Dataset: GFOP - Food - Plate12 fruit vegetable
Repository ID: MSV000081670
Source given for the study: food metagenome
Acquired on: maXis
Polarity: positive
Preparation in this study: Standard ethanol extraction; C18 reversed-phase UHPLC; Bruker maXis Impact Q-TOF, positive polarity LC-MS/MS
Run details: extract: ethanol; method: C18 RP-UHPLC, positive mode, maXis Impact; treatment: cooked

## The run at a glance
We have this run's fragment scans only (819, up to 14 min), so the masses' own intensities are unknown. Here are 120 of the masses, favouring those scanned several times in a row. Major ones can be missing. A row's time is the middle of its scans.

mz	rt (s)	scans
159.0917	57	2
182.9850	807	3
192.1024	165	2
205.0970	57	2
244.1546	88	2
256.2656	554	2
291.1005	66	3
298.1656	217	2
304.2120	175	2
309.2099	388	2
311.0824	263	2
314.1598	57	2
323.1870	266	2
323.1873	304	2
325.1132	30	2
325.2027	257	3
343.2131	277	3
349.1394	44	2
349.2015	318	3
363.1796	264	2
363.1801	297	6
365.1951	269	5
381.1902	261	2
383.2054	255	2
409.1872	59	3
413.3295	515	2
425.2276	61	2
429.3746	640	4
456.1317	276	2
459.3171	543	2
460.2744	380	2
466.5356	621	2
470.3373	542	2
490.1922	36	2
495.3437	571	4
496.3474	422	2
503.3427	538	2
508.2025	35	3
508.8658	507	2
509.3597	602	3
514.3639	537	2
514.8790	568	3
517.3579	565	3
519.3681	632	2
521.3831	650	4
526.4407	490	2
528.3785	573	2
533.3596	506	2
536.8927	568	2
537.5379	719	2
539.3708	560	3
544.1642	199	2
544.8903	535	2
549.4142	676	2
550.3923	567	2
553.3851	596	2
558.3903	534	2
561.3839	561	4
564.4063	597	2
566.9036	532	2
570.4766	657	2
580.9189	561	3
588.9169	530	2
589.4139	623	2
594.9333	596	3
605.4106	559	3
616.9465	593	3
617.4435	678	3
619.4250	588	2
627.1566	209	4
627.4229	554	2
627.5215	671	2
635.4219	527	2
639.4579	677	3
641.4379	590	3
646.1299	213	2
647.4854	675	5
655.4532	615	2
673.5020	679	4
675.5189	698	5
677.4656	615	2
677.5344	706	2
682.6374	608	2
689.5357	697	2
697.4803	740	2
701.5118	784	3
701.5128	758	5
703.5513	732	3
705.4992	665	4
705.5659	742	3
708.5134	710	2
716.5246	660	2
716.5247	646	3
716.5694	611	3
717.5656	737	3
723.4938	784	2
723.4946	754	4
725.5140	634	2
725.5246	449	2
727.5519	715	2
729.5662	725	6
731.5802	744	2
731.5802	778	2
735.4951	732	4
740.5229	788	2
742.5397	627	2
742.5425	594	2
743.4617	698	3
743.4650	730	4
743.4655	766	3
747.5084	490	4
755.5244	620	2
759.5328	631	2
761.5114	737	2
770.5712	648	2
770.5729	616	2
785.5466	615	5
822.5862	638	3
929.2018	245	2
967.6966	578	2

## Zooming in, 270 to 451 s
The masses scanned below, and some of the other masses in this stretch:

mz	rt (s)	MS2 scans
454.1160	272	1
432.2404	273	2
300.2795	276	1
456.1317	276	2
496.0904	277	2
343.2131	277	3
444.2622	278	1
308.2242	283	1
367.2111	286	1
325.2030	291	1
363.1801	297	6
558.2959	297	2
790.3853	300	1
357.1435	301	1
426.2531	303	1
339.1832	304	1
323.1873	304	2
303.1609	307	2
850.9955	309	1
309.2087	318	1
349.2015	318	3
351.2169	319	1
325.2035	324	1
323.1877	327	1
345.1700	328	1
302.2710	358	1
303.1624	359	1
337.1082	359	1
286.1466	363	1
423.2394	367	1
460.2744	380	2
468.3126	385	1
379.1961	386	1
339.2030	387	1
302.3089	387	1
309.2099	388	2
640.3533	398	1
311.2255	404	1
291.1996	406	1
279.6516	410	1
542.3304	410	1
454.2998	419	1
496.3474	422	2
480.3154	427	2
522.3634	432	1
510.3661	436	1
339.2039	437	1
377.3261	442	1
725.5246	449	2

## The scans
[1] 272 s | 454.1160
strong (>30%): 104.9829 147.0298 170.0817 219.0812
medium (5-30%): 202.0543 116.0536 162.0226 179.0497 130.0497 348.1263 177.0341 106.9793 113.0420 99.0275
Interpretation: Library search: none. Formula candidates: C20H24NO9S+ 0.17. By mass alone: 170.0817 C8H12NO3+, 130.0497 C5H8NO3+.

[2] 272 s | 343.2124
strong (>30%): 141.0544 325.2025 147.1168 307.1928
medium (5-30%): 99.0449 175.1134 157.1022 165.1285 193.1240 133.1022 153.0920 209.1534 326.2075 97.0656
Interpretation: Tentative composition C18H31O6+. The call may need more than this one scan.
Assigned peaks:
- 325.2025 C18H29O5+
- 209.1534 C13H21O2+
- 153.0920 C9H13O2+
- 147.1168 C11H15+
- 141.0544 C7H9O3+
- 99.0449 C5H7O2+
- 97.0656 C6H9O+

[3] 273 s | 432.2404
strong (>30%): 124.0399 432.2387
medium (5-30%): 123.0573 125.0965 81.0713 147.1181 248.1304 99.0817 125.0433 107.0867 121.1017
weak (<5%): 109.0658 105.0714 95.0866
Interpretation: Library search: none. No confident formula. By mass alone: 125.0965 C8H13O+, 124.0399 C6H6NO2+, 121.1017 C9H13+.

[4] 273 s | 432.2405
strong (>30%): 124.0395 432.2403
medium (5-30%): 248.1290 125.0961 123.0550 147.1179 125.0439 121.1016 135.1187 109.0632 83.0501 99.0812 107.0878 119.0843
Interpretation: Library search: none. No confident formula. By mass alone: 121.1016 C9H13+, 99.0812 C6H11O+, 83.0501 C5H7O+.

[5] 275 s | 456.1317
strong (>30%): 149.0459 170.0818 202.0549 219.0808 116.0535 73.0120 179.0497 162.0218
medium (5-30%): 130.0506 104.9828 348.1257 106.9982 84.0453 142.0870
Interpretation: Tentative composition C16H30N3O6S3+. Likely class: Carboxylic acids and derivatives.
Assigned peaks:
- 348.1257 C10H26N3O6S2+
- 202.0549 C11H10N2S+•
- 179.0497 C13H7O+
- 170.0818 C8H12NO3+
- 162.0218 C5H8NO3S+
- 149.0459 C6H13S2+
- 142.0870 C7H12NO2+
- 130.0506 C5H8NO3+
- 116.0535 C5H10NS+
- 84.0453 C4H6NO+

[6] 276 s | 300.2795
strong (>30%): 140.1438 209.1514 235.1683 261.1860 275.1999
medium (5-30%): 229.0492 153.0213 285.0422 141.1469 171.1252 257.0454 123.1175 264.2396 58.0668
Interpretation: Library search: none. No confident formula.

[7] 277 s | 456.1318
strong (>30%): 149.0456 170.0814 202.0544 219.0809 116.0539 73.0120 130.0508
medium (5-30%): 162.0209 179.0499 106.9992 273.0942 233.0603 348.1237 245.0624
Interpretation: Tentative composition C16H30N3O6S3+. Likely class: Carboxylic acids and derivatives.
Assigned peaks:
- 273.0942 C8H21N2O4S2+
- 202.0544 C8H12NO3S+
- 179.0499 C13H7O+
- 170.0814 C8H12NO3+
- 149.0456 C6H13S2+
- 130.0508 C5H8NO3+
- 116.0539 C5H10NS+
- 106.9992 C3H7S2+

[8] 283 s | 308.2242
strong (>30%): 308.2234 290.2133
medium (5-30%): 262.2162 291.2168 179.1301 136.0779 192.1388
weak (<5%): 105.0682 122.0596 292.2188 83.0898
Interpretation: C18H30NO3+; most likely C18H29NO3 as [M+H]+. No structure assigned.
Assigned peaks:
- 308.2234 precursor
- 290.2133 C18H28NO2+
- 262.2162 C17H28NO+
- 192.1388 C12H18NO+
- 179.1301 C11H17NO+•
- 122.0596 C7H8NO+
Chance of each structure for C18H29NO3 [M+H]+:
- 1-hydroxy-12-(5-hydroxy-6-methylpyridin-2-yl)dodecan-6-one, Cc1nc(CCCCCCC(=O)CCCCCO)ccc1O, p=6%
- 12-(4-hydroxyanilino)dodecanoic acid, O=C(O)CCCCCCCCCCCNc1ccc(O)cc1, p=4%
- O=C(O)CC1(CN2CC3(CCCCC3)CC2=O)CCCCC1, p=3%
- not listed, p=87%

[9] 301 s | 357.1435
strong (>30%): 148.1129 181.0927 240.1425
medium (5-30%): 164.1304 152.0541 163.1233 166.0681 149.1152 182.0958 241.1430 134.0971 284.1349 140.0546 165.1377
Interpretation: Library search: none. No confident formula. By mass alone: 148.1129 C10H14N+, 134.0971 C9H12N+.

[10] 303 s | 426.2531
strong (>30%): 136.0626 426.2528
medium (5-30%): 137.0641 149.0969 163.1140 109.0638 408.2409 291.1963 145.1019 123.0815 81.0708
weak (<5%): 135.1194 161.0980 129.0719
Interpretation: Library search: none. No confident formula. By mass alone: 149.0969 C10H13O+, 145.1019 C11H13+, 123.0815 C8H11O+, 81.0708 C6H9+.

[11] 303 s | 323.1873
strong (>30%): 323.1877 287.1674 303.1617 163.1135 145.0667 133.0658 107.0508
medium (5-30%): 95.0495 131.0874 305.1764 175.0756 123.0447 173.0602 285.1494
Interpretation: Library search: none. No confident formula. Losses from the precursor: H2O to 305.1764. By mass alone: 123.0447 C7H7O2+, 95.0495 C6H7O+.

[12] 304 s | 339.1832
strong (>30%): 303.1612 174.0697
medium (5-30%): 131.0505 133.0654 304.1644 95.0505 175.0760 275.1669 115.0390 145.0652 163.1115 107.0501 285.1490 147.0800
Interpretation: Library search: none. No confident formula. Losses from the precursor: 2 H2O to 303.1612, CH2O2 + H2O to 275.1669. By mass alone: 115.0390 C5H7O3+, 107.0501 C7H7O+.

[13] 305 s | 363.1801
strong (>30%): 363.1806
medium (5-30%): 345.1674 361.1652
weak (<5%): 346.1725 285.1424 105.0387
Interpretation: Tentative composition C20H27O6+.
Assigned peaks:
- 363.1806 precursor
- 345.1674 C20H25O5+

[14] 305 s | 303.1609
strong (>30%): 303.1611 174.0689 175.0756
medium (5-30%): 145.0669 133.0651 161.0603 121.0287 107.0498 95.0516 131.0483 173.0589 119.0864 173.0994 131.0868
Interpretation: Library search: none. No confident formula. By mass alone: 119.0864 C9H11+, 107.0498 C7H7O+.

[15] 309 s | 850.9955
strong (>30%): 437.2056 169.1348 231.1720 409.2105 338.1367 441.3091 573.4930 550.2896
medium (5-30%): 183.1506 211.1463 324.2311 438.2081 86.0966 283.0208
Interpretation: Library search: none. No confident formula. By mass alone: 86.0966 C5H12N+.

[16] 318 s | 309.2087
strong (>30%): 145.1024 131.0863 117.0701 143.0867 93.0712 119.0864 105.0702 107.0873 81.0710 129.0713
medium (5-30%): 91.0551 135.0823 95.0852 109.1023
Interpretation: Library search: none. No confident formula. By mass alone: 131.0863 C10H11+, 119.0864 C9H11+, 117.0701 C9H9+, 105.0702 C8H9+, 95.0852 C7H11+, 91.0551 C7H7+.

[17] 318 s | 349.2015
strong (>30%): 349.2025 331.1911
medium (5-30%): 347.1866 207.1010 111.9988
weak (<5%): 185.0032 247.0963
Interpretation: Tentative composition C20H29O5+.
Assigned peaks:
- 349.2025 precursor
- 331.1911 C20H27O4+
- 247.0963 C14H15O4+
- 207.1010 C12H15O3+

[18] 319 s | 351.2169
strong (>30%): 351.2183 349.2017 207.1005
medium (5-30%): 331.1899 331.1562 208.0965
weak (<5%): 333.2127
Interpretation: Tentative composition C20H31O5+.

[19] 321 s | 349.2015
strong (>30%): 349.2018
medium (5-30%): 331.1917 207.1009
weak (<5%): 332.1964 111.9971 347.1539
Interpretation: Ion formula C20H29O5+; adduct and structure open.
Assigned peaks:
- 349.2018 precursor
- 331.1917 C20H27O4+
- 207.1009 C12H15O3+

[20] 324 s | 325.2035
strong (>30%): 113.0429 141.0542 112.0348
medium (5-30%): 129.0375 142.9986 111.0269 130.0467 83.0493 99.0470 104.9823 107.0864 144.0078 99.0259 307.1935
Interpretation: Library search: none. Formula candidates: C15H33O5S+ 0.70. If right, neutral C15H32O5S, [M+H]+. Assuming C15H33O5S+: fragment formulas: 307.1935 C15H31O4S+, 141.0542 C7H9O3+, 129.0375 C6H9OS+, 113.0429 C6H9S+, 111.0269 C6H7S+, 107.0864 C8H11+, 99.0259 C5H7S+, 83.0493 C5H7O+. Losses from the precursor: H2O to 307.1935.

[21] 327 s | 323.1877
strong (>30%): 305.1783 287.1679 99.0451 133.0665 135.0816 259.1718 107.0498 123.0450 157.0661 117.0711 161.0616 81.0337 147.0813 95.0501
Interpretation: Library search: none. No confident formula. Losses from the precursor: CH2O2 + H2O to 259.1718. By mass alone: 123.0450 C7H7O2+, 107.0498 C7H7O+, 95.0501 C6H7O+.

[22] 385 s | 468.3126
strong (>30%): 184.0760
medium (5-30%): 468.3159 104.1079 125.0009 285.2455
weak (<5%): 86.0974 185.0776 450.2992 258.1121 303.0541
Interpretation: Ion formula C22H47NO7P+; adduct and structure open. Likely class: Glycerophospholipids.
Assigned peaks:
- 450.2992 C22H45NO6P+
- 184.0760 C12H10NO+
- 104.1079 C5H14NO+
- 86.0974 C5H12N+

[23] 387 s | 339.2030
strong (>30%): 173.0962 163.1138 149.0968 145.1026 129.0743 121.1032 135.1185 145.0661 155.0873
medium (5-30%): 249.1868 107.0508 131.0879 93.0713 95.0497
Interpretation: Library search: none. No confident formula. By mass alone: 149.0968 C10H13O+, 95.0497 C6H7O+.

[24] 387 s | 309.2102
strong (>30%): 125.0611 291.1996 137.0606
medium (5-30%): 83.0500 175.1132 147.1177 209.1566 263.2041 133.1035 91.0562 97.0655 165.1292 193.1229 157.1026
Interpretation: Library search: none. No confident formula. Losses from the precursor: H2O to 291.1996. By mass alone: 147.1177 C11H15+, 97.0655 C6H9O+, 83.0500 C5H7O+.

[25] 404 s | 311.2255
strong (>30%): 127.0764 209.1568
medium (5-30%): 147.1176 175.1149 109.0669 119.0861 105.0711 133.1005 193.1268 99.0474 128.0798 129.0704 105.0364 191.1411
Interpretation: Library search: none. No confident formula. By mass alone: 147.1176 C11H15+, 133.1005 C10H13+, 119.0861 C9H11+.

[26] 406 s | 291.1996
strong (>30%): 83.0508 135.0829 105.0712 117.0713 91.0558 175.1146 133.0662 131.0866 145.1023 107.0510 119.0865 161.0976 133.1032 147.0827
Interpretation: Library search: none. No confident formula.

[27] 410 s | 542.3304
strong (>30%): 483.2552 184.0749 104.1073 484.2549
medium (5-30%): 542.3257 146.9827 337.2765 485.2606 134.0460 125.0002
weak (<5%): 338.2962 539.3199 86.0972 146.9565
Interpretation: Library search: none. No confident formula. Losses from the precursor: C3H9N to 483.2552. By mass alone: 104.1073 C5H14NO+.

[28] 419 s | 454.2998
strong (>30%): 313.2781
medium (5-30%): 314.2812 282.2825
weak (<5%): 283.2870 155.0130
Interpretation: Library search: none. Formula candidates: C25H44NO4S+ 0.17.

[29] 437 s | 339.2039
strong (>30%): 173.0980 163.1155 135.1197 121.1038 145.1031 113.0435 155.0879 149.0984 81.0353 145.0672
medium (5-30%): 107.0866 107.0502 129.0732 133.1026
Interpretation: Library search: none. No confident formula. By mass alone: 107.0866 C8H11+.

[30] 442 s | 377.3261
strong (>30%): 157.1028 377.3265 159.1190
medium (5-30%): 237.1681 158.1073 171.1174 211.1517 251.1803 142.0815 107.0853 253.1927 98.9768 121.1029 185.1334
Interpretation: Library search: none. No confident formula. By mass alone: 171.1174 C13H15+, 107.0853 C8H11+.

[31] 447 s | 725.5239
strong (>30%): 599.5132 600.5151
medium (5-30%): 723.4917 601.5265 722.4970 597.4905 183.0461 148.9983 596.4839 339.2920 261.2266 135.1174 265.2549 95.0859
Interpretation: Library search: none. No confident formula. By mass alone: 135.1174 C10H15+, 95.0859 C7H11+.

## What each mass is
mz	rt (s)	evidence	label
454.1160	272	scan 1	no label
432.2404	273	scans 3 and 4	no label
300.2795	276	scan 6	no label
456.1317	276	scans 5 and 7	tentatively C16H30N3O6S3+
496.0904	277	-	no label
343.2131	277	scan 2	tentatively C18H31O6+
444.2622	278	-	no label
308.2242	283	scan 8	probably C18H29NO3 [M+H]+
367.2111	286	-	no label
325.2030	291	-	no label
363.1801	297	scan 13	tentatively C20H27O6+
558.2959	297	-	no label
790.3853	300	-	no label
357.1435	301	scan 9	no label
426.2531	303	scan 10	no label
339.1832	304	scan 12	no label
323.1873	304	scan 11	no label
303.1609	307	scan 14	no label
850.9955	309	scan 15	no label
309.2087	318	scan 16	no label
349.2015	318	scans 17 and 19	tentatively C20H29O5+
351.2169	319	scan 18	tentatively C20H31O5+
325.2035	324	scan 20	no label
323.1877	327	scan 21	no label
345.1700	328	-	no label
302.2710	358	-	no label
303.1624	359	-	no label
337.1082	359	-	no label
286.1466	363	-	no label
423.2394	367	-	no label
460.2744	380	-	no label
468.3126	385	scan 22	C22H47NO7P+
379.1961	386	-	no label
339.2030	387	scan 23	no label
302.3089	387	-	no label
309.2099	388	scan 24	no label
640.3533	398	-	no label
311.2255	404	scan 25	no label
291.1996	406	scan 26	no label
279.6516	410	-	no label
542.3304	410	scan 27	no label
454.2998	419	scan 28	no label
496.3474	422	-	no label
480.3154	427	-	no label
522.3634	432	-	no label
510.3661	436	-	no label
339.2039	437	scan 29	no label
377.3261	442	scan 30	no label
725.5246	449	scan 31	no label